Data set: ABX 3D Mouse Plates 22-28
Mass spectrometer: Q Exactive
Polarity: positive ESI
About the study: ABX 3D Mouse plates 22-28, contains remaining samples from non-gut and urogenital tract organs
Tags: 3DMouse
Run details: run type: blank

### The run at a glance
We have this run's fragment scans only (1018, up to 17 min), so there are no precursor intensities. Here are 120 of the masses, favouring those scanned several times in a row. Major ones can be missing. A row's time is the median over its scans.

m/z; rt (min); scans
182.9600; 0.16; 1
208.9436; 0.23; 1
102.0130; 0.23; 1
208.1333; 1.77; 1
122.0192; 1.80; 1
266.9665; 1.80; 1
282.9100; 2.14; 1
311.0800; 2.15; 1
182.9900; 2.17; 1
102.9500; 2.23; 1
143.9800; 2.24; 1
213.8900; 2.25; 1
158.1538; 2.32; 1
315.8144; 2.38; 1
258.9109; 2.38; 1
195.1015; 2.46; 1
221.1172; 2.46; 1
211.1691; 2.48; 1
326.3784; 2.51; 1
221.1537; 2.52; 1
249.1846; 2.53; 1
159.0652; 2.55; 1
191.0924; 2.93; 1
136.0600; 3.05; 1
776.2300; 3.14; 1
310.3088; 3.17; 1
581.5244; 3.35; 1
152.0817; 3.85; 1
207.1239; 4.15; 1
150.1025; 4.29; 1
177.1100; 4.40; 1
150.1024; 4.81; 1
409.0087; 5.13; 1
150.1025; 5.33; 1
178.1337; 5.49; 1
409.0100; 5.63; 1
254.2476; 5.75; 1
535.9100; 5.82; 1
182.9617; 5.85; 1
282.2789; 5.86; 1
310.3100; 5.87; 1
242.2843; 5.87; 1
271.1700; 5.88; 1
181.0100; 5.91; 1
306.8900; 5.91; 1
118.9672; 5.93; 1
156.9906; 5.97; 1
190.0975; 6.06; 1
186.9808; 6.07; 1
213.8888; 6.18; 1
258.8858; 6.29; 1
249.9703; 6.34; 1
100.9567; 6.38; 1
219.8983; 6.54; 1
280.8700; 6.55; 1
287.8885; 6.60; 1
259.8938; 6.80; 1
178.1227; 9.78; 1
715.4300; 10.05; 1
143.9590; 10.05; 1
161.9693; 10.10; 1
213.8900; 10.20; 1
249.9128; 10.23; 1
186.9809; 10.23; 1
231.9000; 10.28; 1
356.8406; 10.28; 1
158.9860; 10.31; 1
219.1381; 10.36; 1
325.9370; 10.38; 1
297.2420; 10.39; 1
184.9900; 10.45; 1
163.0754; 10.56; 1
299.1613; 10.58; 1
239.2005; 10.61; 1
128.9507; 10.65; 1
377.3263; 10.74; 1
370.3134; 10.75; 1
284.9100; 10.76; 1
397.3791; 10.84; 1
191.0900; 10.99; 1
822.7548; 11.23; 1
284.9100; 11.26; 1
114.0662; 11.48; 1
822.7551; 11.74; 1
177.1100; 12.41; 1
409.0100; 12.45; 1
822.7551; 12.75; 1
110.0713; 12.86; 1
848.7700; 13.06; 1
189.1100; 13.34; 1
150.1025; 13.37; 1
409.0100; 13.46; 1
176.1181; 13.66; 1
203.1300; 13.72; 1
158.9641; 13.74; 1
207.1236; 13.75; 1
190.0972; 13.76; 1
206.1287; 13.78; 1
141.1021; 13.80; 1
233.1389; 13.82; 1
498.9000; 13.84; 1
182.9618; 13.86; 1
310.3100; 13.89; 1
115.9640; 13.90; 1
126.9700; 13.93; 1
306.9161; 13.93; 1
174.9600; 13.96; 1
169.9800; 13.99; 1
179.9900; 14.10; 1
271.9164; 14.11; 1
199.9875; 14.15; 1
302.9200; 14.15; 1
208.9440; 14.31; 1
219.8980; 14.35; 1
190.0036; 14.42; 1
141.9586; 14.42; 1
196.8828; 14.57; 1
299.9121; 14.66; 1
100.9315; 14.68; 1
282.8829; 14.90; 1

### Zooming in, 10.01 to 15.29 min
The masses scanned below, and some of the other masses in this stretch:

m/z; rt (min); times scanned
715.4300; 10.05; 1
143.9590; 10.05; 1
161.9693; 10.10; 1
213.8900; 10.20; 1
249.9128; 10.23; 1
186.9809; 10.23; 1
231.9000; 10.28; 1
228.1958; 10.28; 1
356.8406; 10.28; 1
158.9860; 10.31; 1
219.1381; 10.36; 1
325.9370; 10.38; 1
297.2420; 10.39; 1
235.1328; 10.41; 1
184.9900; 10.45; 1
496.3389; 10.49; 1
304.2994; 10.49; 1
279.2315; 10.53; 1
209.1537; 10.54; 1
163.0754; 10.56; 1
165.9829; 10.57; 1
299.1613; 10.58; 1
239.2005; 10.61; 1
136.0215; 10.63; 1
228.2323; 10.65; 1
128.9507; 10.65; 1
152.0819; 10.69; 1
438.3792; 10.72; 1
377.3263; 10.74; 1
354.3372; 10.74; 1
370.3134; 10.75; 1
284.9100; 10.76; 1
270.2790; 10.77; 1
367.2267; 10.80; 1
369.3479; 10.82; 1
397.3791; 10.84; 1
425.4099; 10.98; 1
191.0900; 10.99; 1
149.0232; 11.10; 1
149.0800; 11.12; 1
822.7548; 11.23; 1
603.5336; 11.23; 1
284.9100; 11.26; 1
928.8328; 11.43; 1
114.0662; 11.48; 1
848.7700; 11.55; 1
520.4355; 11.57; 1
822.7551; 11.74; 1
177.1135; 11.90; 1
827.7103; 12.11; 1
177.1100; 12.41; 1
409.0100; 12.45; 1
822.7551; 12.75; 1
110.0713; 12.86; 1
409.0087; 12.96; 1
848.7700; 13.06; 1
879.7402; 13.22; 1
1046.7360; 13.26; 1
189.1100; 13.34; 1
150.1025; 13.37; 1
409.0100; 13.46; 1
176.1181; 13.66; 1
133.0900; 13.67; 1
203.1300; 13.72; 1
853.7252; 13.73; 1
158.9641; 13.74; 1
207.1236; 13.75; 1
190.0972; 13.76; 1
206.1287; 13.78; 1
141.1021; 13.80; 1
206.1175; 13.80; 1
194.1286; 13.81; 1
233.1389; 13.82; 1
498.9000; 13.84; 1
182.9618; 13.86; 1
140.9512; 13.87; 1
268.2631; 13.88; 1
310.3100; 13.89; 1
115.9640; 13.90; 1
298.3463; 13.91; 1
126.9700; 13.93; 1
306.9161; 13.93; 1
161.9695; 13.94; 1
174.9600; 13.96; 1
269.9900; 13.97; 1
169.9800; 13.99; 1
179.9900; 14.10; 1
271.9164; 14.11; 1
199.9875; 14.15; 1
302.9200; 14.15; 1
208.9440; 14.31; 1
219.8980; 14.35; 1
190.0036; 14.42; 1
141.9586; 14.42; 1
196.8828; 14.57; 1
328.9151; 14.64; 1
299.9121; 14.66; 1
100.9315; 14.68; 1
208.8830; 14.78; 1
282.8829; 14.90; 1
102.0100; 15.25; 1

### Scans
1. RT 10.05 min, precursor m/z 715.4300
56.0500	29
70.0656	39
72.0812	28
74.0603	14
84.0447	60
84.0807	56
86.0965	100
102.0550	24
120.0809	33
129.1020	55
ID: Small ions: 120.0809 C8H10N+, 86.0965 C5H12N+, 84.0807 C5H10N+, 84.0447 C4H6NO+, 70.0656 C4H8N+. Commonly read as 120.0809 (phenylalanine immonium), 86.0965 (leucine or isoleucine immonium), 84.0807 (lysine or pipecolate immonium), though other structures fit.

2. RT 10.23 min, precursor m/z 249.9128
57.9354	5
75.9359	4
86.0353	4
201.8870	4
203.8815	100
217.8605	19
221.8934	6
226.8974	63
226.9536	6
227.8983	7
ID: Reads as inorganic or metal-containing ion.

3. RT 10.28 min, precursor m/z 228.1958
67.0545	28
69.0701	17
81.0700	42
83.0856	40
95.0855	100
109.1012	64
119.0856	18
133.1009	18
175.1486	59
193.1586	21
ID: Assigned product ions: 109.1012 C8H13+, 95.0855 C7H11+. The ion is C13H26NO2+.

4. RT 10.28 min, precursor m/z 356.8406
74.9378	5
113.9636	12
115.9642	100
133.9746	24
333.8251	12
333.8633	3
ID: Reads as inorganic or metal-containing ion.

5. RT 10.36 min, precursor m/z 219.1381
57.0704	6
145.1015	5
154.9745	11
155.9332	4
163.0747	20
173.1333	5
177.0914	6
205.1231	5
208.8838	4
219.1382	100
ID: Peaks explained: 177.0914 C11H13O2+, 163.0747 C10H11O2+, 57.0704 C4H9+. The ion is C14H19O2+.

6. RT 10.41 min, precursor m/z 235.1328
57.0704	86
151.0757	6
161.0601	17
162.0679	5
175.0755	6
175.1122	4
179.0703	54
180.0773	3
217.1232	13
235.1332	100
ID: Fragment formulas: 179.0703 C10H11O3+, 161.0601 C10H9O2+, 57.0704 C4H9+. The ion is C14H19O3+.

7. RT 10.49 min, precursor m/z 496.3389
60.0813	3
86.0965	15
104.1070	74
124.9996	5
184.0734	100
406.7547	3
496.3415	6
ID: LPC 16:0, C24H50NO7P, [M+H]+; lysophosphatidylcholine by its class-specific fragments.

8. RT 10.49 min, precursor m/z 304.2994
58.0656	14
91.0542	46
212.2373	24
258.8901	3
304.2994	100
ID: Assigned ions: 212.2373 C14H30N+, 91.0542 C7H7+. The ion is C21H38N+.

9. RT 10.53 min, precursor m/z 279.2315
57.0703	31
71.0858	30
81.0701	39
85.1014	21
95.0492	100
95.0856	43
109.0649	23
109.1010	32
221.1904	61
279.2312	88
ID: Fragment formulas: 221.1904 C15H25O+, 95.0856 C7H11+, 95.0492 C6H7O+. The ion is C18H31O2+.

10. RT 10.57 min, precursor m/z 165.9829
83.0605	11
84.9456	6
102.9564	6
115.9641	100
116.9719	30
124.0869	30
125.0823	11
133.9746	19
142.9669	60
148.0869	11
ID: Reads as inorganic or metal-containing ion.

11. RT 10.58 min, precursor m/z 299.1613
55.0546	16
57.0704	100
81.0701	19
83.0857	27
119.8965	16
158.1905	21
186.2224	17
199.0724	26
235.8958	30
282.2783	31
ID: Fragments: 199.0724 C6H16O5P+, 83.0857 C6H11+, 81.0701 C6H9+, 57.0704 C4H9+. [M+H]+ of C12H27O6P, probably Bis(2-butoxyethyl) hydrogen phosphate, CCCCOCCOP(=O)(O)OCCOCCCC.
Chance of each structure for C12H27O6P [M+H]+:
  Bis(2-butoxyethyl) hydrogen phosphate, CCCCOCCOP(=O)(O)OCCOCCCC, p=77%
  something else, p=23%

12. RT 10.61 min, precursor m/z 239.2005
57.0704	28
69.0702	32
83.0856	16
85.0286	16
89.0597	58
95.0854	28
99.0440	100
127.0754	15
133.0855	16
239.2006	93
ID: Peaks explained: 99.0440 C5H7O2+, 69.0702 C5H9+, 57.0704 C4H9+. The ion is C15H27O2+.

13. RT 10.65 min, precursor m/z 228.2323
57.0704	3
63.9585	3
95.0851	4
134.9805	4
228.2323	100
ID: Fragments: 95.0851 C7H11+, 57.0704 C4H9+. The ion is C14H30NO+.

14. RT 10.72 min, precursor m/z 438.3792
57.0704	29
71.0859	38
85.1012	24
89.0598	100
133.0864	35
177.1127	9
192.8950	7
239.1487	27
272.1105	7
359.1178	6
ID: Assigned product ions: 239.1487 C10H23O6+, 71.0859 C5H11+, 57.0704 C4H9+. Ion C23H52NO6+, likely [M+NH4]+ of C23H48O6; structure open.

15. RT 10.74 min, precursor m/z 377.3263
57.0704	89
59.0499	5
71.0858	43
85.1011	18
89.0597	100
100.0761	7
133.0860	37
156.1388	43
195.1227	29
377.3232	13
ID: Peaks explained: 195.1227 C8H19O5+, 85.1011 C6H13+, 71.0858 C5H11+, 59.0499 C3H7O+, 57.0704 C4H9+. Ion C21H45O5+, likely [M+H]+ of C21H44O5; structure open.
Chance of each structure for C21H44O5 [M+H]+:
  2-[2-[2-(2-tridecoxyethoxy)ethoxy]ethoxy]ethanol, CCCCCCCCCCCCCOCCOCCOCCOCCO, p=48%
  something else, p=52%

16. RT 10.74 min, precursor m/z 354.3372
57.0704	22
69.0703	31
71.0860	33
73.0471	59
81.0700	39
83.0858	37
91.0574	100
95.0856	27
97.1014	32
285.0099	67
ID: Ion formula probably C22H44NO2+. A better scan would help confirm this.

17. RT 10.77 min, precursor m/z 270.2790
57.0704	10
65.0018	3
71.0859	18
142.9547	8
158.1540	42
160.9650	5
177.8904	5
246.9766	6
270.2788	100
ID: Assigned ions: 158.1540 C9H20NO+, 71.0859 C5H11+, 57.0704 C4H9+. Ion C17H36NO+, likely [M+H]+ of C17H35NO; structure open.

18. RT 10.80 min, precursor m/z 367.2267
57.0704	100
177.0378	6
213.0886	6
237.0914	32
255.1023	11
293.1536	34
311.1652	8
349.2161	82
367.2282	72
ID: Assigned product ions: 349.2161 C24H29O2+, 311.1652 C20H23O3+, 293.1536 C20H21O2+, 255.1023 C16H15O3+, 237.0914 C16H13O2+, 57.0704 C4H9+. The ion is C24H31O3+.

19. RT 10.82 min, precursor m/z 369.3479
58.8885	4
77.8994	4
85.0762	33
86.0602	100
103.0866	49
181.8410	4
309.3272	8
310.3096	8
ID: Fragment formulas: 103.0866 C4H11N2O+, 86.0602 C4H8NO+. Ion C22H45N2O2+, likely [M+H]+ of C22H44N2O2; structure open.
Chance of each structure for C22H44N2O2 [M+H]+:
  CCCCCCCCCCCCCCCCCC(=O)NCCNC(C)=O (in silico), p=17%
  something else, p=83%

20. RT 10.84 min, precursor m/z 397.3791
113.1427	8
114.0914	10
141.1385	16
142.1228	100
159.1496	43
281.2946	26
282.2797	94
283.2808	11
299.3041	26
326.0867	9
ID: Peaks explained: 299.3041 C18H39N2O+, 282.2797 C18H36NO+, 281.2946 C18H37N2+, 159.1496 C8H19N2O+, 142.1228 C8H16NO+, 141.1385 C8H17N2+. Ion C24H49N2O2+, likely [M+H]+ of C24H48N2O2; structure open.
Chance of each structure for C24H48N2O2 [M+H]+:
  CCCCCCCCCCCCCCCC(=O)NCCNC(=O)CCCCC (in silico), p=13%
  something else, p=87%

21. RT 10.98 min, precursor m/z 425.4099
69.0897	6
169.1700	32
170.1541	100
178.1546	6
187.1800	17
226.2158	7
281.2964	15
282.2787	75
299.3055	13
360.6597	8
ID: Assigned ions: 282.2787 C18H36NO+, 170.1541 C10H20NO+. Ion C26H53N2O2+, likely [M+H]+ of C26H52N2O2; structure open.
Chance of each structure for C26H52N2O2 [M+H]+:
  CCCCCCCCCCCCCCCC(=O)NCCNC(=O)CCCCCCC (in silico), p=20%
  something else, p=80%

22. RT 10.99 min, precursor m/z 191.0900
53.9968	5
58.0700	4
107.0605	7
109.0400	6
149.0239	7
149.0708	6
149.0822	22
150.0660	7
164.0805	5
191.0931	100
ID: Precursor loses HCN to 164.0805. Small ions: 109.0400 C5H5N2O+, 107.0605 C6H7N2+.

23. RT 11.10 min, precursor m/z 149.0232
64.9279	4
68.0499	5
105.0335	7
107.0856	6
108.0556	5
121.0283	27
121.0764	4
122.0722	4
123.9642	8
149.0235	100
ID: Precursor loses CO to 121.0283, CO2 to 105.0335. Assigned ions: 121.0283 C7H5O2+, 105.0335 C7H5O+. The ion is C8H5O3+.

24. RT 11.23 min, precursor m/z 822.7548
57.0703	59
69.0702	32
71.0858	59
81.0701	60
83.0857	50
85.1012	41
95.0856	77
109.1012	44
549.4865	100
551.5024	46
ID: Fragment formulas: 549.4865 C35H65O4+, 95.0856 C7H11+, 81.0701 C6H9+, 57.0703 C4H9+. Level 3: TG 48:1 | C51H96O6 | [M+NH4]+.

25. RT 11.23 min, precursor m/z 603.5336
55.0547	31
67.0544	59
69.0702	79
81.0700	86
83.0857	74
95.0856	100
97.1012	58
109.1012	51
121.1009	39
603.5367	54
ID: Ion C39H71O4+, likely [M+H-H2O]+ of C39H72O5; structure open.

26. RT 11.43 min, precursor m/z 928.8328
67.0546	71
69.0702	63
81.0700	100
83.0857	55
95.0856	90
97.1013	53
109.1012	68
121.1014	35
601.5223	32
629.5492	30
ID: Fragment formulas: 95.0856 C7H11+, 81.0700 C6H9+, 67.0546 C5H7+. triacylglycerol; TG 56:4; C59H106O6; [M+NH4]+.

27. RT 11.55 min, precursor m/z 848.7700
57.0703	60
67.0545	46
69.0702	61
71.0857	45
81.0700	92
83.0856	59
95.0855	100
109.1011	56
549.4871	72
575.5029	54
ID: Lipid: TG 50:2 (C53H98O6, [M+NH4]+).

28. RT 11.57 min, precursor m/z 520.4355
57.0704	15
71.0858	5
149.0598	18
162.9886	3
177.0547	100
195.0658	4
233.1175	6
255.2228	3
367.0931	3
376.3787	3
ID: Ion C32H58NO4+, likely [M+NH4]+ of C32H54O4; structure open.

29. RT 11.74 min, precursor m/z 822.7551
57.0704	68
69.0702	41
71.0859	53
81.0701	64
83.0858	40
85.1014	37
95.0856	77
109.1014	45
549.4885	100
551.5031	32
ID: Assigned product ions: 549.4885 C35H65O4+, 109.1014 C8H13+, 95.0856 C7H11+, 81.0701 C6H9+, 71.0859 C5H11+, 57.0704 C4H9+. [M+NH4]+ of TG 48:1, C51H96O6 (rule-based lipid annotation).

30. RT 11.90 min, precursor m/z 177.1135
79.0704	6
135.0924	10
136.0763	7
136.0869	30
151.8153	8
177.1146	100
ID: Fragments: 136.0869 C7H10N3+, 135.0924 C8H11N2+. The ion is C9H13N4+.

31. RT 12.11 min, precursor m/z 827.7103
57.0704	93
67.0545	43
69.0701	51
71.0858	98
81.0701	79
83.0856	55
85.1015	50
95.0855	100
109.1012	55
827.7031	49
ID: Peaks explained: 95.0855 C7H11+, 71.0858 C5H11+. Ion C51H96NaO6+, likely [M+Na]+ of C51H96O6; structure open.

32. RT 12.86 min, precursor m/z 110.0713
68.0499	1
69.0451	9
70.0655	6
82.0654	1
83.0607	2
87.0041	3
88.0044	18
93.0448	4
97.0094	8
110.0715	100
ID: Precursor loses NH3 to 93.0448, HCN to 83.0607. Fragments: 93.0448 C5H5N2+, 83.0607 C4H7N2+, 70.0655 C4H8N+, 69.0451 C3H5N2+, 68.0499 C4H6N+. The ion is C5H8N3+.

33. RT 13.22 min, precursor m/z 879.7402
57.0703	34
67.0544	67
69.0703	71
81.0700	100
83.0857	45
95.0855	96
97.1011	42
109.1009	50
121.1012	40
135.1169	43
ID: Fragment formulas: 95.0855 C7H11+, 81.0700 C6H9+, 69.0703 C5H9+. Ion C55H100NaO6+, likely [M+Na]+ of C55H100O6; structure open.

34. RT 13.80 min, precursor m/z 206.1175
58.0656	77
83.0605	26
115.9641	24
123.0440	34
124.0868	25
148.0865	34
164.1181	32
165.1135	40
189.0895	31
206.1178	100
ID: Ion formula probably C12H16NO2+. The call may need more than this one scan.

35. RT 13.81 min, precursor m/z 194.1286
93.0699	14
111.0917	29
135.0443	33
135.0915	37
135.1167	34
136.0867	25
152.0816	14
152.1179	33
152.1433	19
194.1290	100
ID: Peaks explained: 152.1179 C8H14N3+, 152.0816 C7H10N3O+, 136.0867 C7H10N3+, 135.0915 C8H11N2+, 111.0917 C6H11N2+, 93.0699 C7H9+. Ion C10H16N3O+, likely [M+H]+ of C10H15N3O; structure open.

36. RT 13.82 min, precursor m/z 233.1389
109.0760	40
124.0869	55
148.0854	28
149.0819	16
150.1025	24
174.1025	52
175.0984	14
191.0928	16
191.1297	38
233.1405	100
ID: Assigned ions: 174.1025 C10H12N3+, 124.0869 C6H10N3+. Ion formula probably C12H17N4O+.

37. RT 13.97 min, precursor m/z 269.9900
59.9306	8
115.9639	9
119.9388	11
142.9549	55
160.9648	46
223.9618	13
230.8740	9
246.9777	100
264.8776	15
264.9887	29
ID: Reads as inorganic or metal-containing ion.

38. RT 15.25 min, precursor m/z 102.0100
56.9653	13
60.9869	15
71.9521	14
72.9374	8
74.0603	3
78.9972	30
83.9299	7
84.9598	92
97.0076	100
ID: Likely calcium adduct ion: CaCH6N2O+.

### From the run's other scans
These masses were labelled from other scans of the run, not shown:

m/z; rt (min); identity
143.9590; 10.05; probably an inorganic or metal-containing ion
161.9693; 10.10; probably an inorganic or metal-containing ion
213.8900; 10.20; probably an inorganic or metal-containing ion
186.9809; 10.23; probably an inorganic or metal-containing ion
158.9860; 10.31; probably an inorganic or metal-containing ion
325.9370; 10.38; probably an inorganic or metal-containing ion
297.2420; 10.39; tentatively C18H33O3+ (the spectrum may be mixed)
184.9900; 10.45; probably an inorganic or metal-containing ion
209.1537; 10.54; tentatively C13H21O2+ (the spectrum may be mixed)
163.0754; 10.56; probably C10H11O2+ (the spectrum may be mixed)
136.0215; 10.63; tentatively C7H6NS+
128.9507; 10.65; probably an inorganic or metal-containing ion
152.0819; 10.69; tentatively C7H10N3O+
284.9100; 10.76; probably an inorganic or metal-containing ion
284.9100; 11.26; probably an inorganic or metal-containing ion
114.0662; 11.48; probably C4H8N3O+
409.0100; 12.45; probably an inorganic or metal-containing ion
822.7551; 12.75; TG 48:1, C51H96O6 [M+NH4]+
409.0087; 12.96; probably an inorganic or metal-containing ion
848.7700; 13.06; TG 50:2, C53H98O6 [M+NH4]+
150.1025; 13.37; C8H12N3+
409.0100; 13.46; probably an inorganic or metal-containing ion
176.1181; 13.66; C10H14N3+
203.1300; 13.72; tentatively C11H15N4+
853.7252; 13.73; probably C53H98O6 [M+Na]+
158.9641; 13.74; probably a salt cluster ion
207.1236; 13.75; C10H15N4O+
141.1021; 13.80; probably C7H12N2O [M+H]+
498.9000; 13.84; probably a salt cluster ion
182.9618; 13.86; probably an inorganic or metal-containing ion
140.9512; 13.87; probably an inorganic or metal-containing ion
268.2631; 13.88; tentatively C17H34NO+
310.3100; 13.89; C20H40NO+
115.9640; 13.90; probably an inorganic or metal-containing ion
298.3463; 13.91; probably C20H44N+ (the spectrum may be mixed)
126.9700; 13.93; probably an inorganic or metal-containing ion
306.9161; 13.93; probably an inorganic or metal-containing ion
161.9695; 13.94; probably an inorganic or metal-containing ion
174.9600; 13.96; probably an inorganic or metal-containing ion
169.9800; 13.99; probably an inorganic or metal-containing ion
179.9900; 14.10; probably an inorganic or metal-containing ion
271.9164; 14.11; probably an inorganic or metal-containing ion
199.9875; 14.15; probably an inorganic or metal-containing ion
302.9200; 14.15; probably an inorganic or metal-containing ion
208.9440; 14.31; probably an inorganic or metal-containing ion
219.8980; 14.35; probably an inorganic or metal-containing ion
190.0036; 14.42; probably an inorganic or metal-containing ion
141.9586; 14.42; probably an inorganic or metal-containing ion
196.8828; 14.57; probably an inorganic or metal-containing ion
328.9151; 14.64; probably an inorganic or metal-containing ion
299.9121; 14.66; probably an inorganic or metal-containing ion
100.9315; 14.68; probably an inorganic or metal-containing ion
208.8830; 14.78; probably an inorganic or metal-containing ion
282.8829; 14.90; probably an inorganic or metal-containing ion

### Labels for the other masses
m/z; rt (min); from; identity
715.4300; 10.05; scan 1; unlabelled
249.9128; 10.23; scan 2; probably an inorganic or metal-containing ion
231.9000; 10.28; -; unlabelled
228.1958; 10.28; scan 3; C13H26NO2+
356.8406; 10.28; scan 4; probably an inorganic or metal-containing ion
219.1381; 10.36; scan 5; C14H19O2+
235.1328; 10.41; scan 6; C14H19O3+
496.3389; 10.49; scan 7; LPC 16:0, C24H50NO7P [M+H]+
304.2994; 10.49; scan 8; C21H38N+
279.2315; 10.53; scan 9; C18H31O2+
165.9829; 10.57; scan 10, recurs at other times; probably an inorganic or metal-containing ion (perhaps background, or a peak's tail)
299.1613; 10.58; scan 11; likely Bis(2-butoxyethyl) hydrogen phosphate, C12H27O6P [M+H]+, usually a lab contaminant
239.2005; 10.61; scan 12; C15H27O2+
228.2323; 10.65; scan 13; probably C14H30NO+
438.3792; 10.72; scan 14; probably C23H48O6 [M+NH4]+
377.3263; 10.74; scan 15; probably C21H44O5 [M+H]+
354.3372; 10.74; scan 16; tentatively C22H44NO2+
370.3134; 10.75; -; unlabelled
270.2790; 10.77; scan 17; probably C17H35NO [M+H]+
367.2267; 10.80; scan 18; C24H31O3+
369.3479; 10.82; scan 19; probably C22H44N2O2 [M+H]+
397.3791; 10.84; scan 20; probably C24H48N2O2 [M+H]+
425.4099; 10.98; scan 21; probably C26H52N2O2 [M+H]+
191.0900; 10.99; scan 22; unlabelled
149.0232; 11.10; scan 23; probably C8H5O3+
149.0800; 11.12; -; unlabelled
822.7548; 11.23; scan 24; TG 48:1, C51H96O6 [M+NH4]+
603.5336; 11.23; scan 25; probably C39H72O5 [M+H-H2O]+
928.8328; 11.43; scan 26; TG 56:4, C59H106O6 [M+NH4]+
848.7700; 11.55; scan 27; TG 50:2, C53H98O6 [M+NH4]+
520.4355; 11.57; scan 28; probably C32H54O4 [M+NH4]+
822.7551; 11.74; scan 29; TG 48:1, C51H96O6 [M+NH4]+
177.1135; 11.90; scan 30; C9H13N4+
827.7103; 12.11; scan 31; probably C51H96O6 [M+Na]+
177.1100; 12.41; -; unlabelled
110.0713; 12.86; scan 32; probably C5H8N3+
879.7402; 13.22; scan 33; probably C55H100O6 [M+Na]+
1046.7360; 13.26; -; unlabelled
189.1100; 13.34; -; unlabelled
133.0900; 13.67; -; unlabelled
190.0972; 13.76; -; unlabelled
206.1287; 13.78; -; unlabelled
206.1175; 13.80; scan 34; tentatively C12H16NO2+
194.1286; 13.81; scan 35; probably C10H15N3O [M+H]+
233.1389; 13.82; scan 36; tentatively C12H17N4O+
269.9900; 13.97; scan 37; probably an inorganic or metal-containing ion
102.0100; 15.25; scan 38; probably a calcium adduct ion